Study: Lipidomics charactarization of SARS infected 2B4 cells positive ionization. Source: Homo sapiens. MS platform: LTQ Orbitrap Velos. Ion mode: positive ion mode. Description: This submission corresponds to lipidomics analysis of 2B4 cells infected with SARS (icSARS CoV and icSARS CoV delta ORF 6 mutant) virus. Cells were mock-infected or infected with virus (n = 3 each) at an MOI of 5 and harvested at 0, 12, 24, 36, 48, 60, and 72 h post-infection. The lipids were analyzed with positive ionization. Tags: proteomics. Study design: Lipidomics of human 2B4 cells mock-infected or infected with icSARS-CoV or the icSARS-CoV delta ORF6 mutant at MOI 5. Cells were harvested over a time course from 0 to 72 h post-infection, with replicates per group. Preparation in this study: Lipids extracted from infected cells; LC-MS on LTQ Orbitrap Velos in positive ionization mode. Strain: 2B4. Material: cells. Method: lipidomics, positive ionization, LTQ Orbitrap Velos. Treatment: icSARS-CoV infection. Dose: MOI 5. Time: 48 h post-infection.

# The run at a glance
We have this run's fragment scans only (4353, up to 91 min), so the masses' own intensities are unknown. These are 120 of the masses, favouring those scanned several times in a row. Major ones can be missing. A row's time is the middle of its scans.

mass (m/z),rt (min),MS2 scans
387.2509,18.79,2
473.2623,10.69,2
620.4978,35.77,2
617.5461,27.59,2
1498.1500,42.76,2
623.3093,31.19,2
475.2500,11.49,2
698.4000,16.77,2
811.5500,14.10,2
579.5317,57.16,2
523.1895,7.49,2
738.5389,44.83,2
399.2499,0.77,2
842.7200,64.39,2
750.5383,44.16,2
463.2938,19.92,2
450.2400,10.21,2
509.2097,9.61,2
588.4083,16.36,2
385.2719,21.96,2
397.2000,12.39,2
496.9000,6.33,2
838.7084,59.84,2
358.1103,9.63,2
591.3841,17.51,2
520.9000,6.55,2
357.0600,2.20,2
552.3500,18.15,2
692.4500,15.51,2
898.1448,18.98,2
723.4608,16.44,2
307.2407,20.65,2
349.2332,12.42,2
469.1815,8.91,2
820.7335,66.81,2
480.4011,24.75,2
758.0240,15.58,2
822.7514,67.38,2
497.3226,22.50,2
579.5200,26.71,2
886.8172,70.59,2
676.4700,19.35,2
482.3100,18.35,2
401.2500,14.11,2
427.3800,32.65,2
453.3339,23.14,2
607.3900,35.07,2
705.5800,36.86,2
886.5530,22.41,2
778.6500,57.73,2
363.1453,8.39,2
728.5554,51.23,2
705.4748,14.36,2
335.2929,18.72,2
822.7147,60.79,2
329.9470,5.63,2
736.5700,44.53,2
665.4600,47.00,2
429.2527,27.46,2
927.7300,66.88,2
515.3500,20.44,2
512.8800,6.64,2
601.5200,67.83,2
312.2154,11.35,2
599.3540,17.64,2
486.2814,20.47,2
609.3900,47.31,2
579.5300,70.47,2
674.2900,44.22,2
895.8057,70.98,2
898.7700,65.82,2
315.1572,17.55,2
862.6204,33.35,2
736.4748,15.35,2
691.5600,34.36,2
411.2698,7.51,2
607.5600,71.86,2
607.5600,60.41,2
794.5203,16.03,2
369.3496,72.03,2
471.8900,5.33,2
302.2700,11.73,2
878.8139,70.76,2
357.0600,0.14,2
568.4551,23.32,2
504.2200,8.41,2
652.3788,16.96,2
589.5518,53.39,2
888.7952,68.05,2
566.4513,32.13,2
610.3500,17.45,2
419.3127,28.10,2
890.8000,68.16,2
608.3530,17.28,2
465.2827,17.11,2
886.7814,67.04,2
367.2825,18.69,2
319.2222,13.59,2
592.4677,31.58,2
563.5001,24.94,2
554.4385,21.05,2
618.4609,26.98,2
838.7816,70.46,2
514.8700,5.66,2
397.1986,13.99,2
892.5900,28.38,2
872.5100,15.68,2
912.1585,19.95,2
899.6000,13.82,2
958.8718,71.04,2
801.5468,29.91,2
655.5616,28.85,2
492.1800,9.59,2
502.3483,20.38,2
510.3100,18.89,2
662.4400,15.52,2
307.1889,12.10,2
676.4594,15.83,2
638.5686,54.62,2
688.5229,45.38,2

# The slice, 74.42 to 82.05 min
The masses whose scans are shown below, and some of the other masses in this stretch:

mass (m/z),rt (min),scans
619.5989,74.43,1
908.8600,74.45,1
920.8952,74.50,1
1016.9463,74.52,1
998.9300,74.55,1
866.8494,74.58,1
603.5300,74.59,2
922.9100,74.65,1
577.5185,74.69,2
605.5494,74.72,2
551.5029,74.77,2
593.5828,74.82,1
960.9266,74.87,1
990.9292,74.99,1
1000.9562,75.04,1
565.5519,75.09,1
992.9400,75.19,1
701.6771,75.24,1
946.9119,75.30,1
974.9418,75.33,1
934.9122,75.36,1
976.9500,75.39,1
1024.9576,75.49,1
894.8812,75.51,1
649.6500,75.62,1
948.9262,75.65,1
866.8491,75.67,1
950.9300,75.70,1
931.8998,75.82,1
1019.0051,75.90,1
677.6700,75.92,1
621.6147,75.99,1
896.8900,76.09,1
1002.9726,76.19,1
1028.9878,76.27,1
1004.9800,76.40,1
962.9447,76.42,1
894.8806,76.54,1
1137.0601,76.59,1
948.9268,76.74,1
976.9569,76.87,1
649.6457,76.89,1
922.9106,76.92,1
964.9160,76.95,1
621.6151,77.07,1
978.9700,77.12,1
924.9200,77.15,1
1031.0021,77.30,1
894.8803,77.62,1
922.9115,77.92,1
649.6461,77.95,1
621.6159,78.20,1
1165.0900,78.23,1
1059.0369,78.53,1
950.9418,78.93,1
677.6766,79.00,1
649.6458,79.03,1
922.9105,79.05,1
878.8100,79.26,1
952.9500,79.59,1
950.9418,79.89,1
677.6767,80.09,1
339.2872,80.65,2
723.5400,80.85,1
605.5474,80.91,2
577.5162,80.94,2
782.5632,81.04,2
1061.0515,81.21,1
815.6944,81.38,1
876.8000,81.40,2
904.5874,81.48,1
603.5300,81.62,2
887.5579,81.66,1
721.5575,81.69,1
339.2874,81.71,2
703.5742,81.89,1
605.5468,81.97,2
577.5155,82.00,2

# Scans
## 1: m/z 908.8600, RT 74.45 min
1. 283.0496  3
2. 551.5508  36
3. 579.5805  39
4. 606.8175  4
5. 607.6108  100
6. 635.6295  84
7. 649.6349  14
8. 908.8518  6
Best ion formula, uncertain: C57H114NO6+. A better scan would help confirm this.

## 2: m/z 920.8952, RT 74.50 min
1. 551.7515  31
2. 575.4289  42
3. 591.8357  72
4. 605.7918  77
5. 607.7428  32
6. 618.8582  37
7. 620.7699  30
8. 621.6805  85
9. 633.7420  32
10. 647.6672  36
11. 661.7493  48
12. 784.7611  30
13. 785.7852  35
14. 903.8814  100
Best ion formula, uncertain: C59H118NO5+. A better scan would help confirm this.

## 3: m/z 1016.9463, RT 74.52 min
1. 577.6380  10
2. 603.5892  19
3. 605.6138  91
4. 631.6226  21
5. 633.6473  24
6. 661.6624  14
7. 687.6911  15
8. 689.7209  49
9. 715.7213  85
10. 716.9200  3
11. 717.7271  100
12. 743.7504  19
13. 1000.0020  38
Best ion formula, uncertain: C65H124NO6+. What was isolated is the M+2 isotope of that ion.

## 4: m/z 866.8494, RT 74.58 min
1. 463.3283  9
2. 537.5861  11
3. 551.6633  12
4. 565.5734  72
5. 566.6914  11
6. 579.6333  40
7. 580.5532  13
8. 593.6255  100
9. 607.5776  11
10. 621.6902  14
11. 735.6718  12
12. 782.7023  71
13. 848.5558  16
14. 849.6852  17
Best ion formula, uncertain: C55H112NO5+. A better scan would help confirm this.

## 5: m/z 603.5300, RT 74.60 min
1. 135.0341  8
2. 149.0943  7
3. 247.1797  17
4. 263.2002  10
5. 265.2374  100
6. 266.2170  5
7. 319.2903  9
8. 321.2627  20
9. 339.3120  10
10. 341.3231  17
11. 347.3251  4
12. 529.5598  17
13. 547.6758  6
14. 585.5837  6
The ion is C39H71O4+. A better scan would help confirm this. Some main peaks are unassigned, so the spectrum may be mixed.

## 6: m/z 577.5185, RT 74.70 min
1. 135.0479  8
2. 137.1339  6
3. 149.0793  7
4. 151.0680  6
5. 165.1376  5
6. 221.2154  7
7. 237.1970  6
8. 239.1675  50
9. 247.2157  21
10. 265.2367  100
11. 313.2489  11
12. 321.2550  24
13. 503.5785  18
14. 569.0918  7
The ion is C37H69O4+. A better scan would help confirm this. Some main peaks are unassigned, so the spectrum may be mixed.

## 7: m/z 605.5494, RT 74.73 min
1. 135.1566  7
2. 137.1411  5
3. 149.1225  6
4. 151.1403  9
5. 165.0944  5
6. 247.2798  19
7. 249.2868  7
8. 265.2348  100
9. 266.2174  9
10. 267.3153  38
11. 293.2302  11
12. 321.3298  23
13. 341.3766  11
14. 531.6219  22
Best ion formula, uncertain: C39H73O4+. A better scan would help confirm this. Some main peaks are unassigned, so the spectrum may be mixed.

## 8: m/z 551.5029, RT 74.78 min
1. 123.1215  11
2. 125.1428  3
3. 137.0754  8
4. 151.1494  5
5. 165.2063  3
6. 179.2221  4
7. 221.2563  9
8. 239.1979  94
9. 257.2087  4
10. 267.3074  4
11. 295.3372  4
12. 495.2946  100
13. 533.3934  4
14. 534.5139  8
The ion is C35H67O4+. A better scan would help confirm this.

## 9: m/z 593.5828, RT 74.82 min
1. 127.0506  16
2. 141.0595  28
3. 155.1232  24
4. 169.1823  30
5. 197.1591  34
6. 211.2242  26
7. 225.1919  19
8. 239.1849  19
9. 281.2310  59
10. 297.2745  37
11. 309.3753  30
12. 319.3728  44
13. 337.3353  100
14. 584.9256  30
Best ion formula, uncertain: C39H77O3+. A better scan would help confirm this. Some main peaks are unassigned, so the spectrum may be mixed.

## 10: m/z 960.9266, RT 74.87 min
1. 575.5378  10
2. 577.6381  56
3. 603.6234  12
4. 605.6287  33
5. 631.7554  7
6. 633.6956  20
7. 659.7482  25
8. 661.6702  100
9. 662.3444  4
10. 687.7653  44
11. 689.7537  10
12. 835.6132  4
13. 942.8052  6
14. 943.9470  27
Best ion formula, uncertain: C62H122NO5+.

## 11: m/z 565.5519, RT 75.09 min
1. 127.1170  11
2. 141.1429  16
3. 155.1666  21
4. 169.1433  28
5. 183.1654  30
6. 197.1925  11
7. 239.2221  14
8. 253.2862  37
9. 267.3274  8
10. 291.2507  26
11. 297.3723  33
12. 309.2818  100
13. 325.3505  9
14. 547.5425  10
Losses from the precursor: H2O to 547.5425. Fragments with one fitting formula: 169.1433 C8H17N4+.

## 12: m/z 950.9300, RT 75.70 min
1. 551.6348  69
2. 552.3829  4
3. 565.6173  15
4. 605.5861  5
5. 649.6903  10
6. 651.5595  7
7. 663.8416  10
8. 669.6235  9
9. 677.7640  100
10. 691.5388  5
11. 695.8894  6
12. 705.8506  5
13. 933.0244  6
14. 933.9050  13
Best ion formula, uncertain: C61H122NO5+. What was isolated is the M+2 isotope of that ion.

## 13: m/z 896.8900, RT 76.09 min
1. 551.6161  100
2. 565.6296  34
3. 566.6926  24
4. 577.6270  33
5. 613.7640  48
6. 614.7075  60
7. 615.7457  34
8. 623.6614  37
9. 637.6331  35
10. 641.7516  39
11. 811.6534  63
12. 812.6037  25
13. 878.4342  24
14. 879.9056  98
Best ion formula, uncertain: C57H116NO5+. What was isolated is the M+2 isotope of that ion.

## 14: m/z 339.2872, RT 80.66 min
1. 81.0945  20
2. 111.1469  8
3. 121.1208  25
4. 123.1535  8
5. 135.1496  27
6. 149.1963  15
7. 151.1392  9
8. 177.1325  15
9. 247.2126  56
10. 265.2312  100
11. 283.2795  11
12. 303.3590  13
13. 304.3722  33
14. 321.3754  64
The ion is C21H39O3+. A better scan would help confirm this. Some main peaks are unassigned, so the spectrum may be mixed.

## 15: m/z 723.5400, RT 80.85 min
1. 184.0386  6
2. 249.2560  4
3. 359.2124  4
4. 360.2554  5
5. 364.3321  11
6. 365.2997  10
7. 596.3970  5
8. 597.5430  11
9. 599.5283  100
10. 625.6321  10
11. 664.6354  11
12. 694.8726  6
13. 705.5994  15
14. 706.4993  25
Ranked ion formulas (unconfirmed): C41H76N2O6P+, score 0.12.

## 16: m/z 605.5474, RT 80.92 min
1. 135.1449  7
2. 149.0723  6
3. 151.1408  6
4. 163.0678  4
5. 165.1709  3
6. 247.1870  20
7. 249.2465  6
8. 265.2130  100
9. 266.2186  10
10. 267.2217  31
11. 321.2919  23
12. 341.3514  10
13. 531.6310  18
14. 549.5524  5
Best ion formula, uncertain: C39H73O4+. Some main peaks are unassigned, so the spectrum may be mixed.

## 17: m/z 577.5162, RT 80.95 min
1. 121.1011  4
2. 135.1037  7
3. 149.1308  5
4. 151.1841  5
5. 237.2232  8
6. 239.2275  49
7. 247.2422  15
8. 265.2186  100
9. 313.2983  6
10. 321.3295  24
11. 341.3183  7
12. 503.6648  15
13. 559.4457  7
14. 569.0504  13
Best ion formula, uncertain: C37H69O4+.

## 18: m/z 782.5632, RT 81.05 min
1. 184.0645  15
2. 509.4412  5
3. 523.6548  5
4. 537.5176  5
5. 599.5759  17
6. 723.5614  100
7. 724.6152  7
Best ion formula, uncertain: C44H81NO8P+.

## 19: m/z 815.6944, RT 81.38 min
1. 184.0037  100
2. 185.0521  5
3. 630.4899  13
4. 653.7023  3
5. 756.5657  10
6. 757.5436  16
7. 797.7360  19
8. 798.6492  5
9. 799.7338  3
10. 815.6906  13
Best ion formula, uncertain: C47H96N2O6P+. A better scan would help confirm this.

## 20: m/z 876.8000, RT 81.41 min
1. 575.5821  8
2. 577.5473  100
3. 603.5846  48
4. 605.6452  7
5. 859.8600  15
Best ion formula, uncertain: C55H106NO6+. A better scan would help confirm this.

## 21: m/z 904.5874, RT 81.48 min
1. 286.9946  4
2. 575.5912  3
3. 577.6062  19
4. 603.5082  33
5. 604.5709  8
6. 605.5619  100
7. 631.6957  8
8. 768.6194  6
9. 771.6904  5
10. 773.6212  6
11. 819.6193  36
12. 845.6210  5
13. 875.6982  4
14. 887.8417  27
A weak lead: PI 38:4, C47H83O13P, [M+NH4]+. (p = 0.56).
Annotated peaks: 603.5082 C35H72O5P+

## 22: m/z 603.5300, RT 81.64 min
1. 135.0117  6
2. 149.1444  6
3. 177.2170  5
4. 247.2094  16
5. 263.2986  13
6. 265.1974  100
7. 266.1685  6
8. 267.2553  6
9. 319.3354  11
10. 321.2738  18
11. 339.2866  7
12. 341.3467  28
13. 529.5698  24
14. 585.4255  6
The ion is C39H71O4+. A better scan would help confirm this.

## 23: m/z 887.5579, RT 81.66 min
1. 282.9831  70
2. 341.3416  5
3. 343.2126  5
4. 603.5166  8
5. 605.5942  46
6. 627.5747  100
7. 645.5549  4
Best ion formula, uncertain: C47H84O13P+. A better scan would help confirm this.

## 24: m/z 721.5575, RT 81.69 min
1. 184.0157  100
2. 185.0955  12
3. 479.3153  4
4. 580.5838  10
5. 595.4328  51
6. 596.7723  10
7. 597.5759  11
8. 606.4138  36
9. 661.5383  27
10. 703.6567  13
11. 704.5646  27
A weak lead: SM 37:4;O2, C42H79N2O6P, [M+H-H2O]+. A better scan would help confirm this. (p = 0.56).
Annotated peaks: 184.0157 C7H7NO3P+ | 185.0955 C13H13O+ | 595.4328 C34H62NO5P+• | 661.5383 C40H74N2O3P+ loss of C2H4O2

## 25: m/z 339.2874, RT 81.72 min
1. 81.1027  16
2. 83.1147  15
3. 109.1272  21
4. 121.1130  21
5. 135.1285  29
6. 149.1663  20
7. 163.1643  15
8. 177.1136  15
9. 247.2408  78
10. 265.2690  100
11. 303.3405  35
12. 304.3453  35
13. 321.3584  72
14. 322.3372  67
The ion is C21H39O3+. A better scan would help confirm this. Some main peaks are unassigned, so the spectrum may be mixed.

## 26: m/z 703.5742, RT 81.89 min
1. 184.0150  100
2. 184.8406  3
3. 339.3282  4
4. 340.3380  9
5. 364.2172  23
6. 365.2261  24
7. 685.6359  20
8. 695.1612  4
Ranked ion formulas (unconfirmed): C46H75N2O3+, score 0.09.

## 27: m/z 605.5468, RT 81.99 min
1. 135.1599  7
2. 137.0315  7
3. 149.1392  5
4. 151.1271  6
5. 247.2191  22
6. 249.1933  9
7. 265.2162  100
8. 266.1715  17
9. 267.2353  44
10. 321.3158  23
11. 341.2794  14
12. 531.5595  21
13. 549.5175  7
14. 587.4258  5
Best ion formula, uncertain: C39H73O4+.

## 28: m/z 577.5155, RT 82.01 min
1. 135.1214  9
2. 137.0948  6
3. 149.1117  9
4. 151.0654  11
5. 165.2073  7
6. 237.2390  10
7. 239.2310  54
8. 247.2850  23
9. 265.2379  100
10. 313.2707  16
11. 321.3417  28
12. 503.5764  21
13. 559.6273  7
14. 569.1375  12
Best ion formula, uncertain: C37H69O4+. Some main peaks are unassigned, so the spectrum may be mixed.

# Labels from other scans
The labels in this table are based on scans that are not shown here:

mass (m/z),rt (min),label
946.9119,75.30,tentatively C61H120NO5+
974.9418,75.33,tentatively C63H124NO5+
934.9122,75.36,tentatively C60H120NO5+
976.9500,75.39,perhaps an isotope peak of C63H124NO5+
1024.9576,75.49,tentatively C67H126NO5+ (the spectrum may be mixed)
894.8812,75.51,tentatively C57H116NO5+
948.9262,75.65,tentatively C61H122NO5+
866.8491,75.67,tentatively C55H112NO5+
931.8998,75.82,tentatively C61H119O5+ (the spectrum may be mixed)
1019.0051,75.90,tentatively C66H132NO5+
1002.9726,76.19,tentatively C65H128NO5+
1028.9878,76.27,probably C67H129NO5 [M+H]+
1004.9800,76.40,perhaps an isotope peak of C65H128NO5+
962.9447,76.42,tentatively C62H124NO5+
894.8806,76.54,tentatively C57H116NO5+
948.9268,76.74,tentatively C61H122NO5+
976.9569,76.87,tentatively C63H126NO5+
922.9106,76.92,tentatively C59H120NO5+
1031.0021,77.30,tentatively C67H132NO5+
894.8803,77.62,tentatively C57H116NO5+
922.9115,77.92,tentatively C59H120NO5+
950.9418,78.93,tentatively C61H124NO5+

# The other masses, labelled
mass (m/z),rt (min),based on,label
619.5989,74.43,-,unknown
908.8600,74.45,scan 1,tentatively C57H114NO6+
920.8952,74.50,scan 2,tentatively C59H118NO5+
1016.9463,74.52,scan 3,perhaps an isotope peak of C65H124NO6+
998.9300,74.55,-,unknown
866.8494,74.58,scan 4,tentatively C55H112NO5+
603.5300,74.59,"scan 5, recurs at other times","probably C39H71O4+ (the spectrum may be mixed) (perhaps background, or a peak's tail)"
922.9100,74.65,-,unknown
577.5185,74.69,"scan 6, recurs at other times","probably C37H69O4+ (the spectrum may be mixed) (perhaps background, or a peak's tail)"
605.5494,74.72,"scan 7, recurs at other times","tentatively C39H73O4+ (the spectrum may be mixed) (perhaps background, or a peak's tail)"
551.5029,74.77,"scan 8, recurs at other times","probably C35H67O4+ (perhaps background, or a peak's tail)"
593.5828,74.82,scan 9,tentatively C39H77O3+ (the spectrum may be mixed)
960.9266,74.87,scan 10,tentatively C62H122NO5+
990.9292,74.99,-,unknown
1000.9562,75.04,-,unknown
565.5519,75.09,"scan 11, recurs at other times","unknown (perhaps background, or a peak's tail)"
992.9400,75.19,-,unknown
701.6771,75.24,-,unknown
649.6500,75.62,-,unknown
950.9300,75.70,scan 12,perhaps an isotope peak of C61H122NO5+
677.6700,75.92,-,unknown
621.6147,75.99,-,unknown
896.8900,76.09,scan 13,perhaps an isotope peak of C57H116NO5+
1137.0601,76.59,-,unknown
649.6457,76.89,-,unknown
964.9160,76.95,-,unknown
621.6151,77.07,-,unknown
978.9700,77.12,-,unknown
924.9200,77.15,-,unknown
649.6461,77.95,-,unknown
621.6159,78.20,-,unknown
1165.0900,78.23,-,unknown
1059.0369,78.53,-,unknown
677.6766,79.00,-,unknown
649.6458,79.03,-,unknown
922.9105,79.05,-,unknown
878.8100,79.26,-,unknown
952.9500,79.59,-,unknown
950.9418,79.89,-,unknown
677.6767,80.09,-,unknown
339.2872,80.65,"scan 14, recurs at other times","probably C21H39O3+ (the spectrum may be mixed) (perhaps background, or a peak's tail)"
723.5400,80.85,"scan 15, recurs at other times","unknown (perhaps background, or a peak's tail)"
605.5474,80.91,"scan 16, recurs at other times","tentatively C39H73O4+ (the spectrum may be mixed) (perhaps background, or a peak's tail)"
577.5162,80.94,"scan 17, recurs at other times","tentatively C37H69O4+ (perhaps background, or a peak's tail)"
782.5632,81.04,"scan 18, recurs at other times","tentatively C44H81NO8P+ (perhaps background, or a peak's tail)"
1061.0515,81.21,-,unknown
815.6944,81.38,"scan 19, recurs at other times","tentatively C47H96N2O6P+ (perhaps background, or a peak's tail)"
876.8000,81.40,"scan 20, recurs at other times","tentatively C55H106NO6+ (perhaps background, or a peak's tail)"
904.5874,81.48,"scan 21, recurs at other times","tentatively PI 38:4, C47H83O13P [M+NH4]+ (perhaps background, or a peak's tail)"
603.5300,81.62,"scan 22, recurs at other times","probably C39H71O4+ (perhaps background, or a peak's tail)"
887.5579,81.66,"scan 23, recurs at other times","tentatively C47H84O13P+ (perhaps background, or a peak's tail)"
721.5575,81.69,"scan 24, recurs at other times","tentatively SM 37:4;O2, C42H79N2O6P [M+H-H2O]+ (perhaps background, or a peak's tail)"
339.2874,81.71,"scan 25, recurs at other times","probably C21H39O3+ (the spectrum may be mixed) (perhaps background, or a peak's tail)"
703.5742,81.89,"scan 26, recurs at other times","unknown (perhaps background, or a peak's tail)"
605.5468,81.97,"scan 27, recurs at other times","tentatively C39H73O4+ (perhaps background, or a peak's tail)"
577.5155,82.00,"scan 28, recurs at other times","tentatively C37H69O4+ (the spectrum may be mixed) (perhaps background, or a peak's tail)"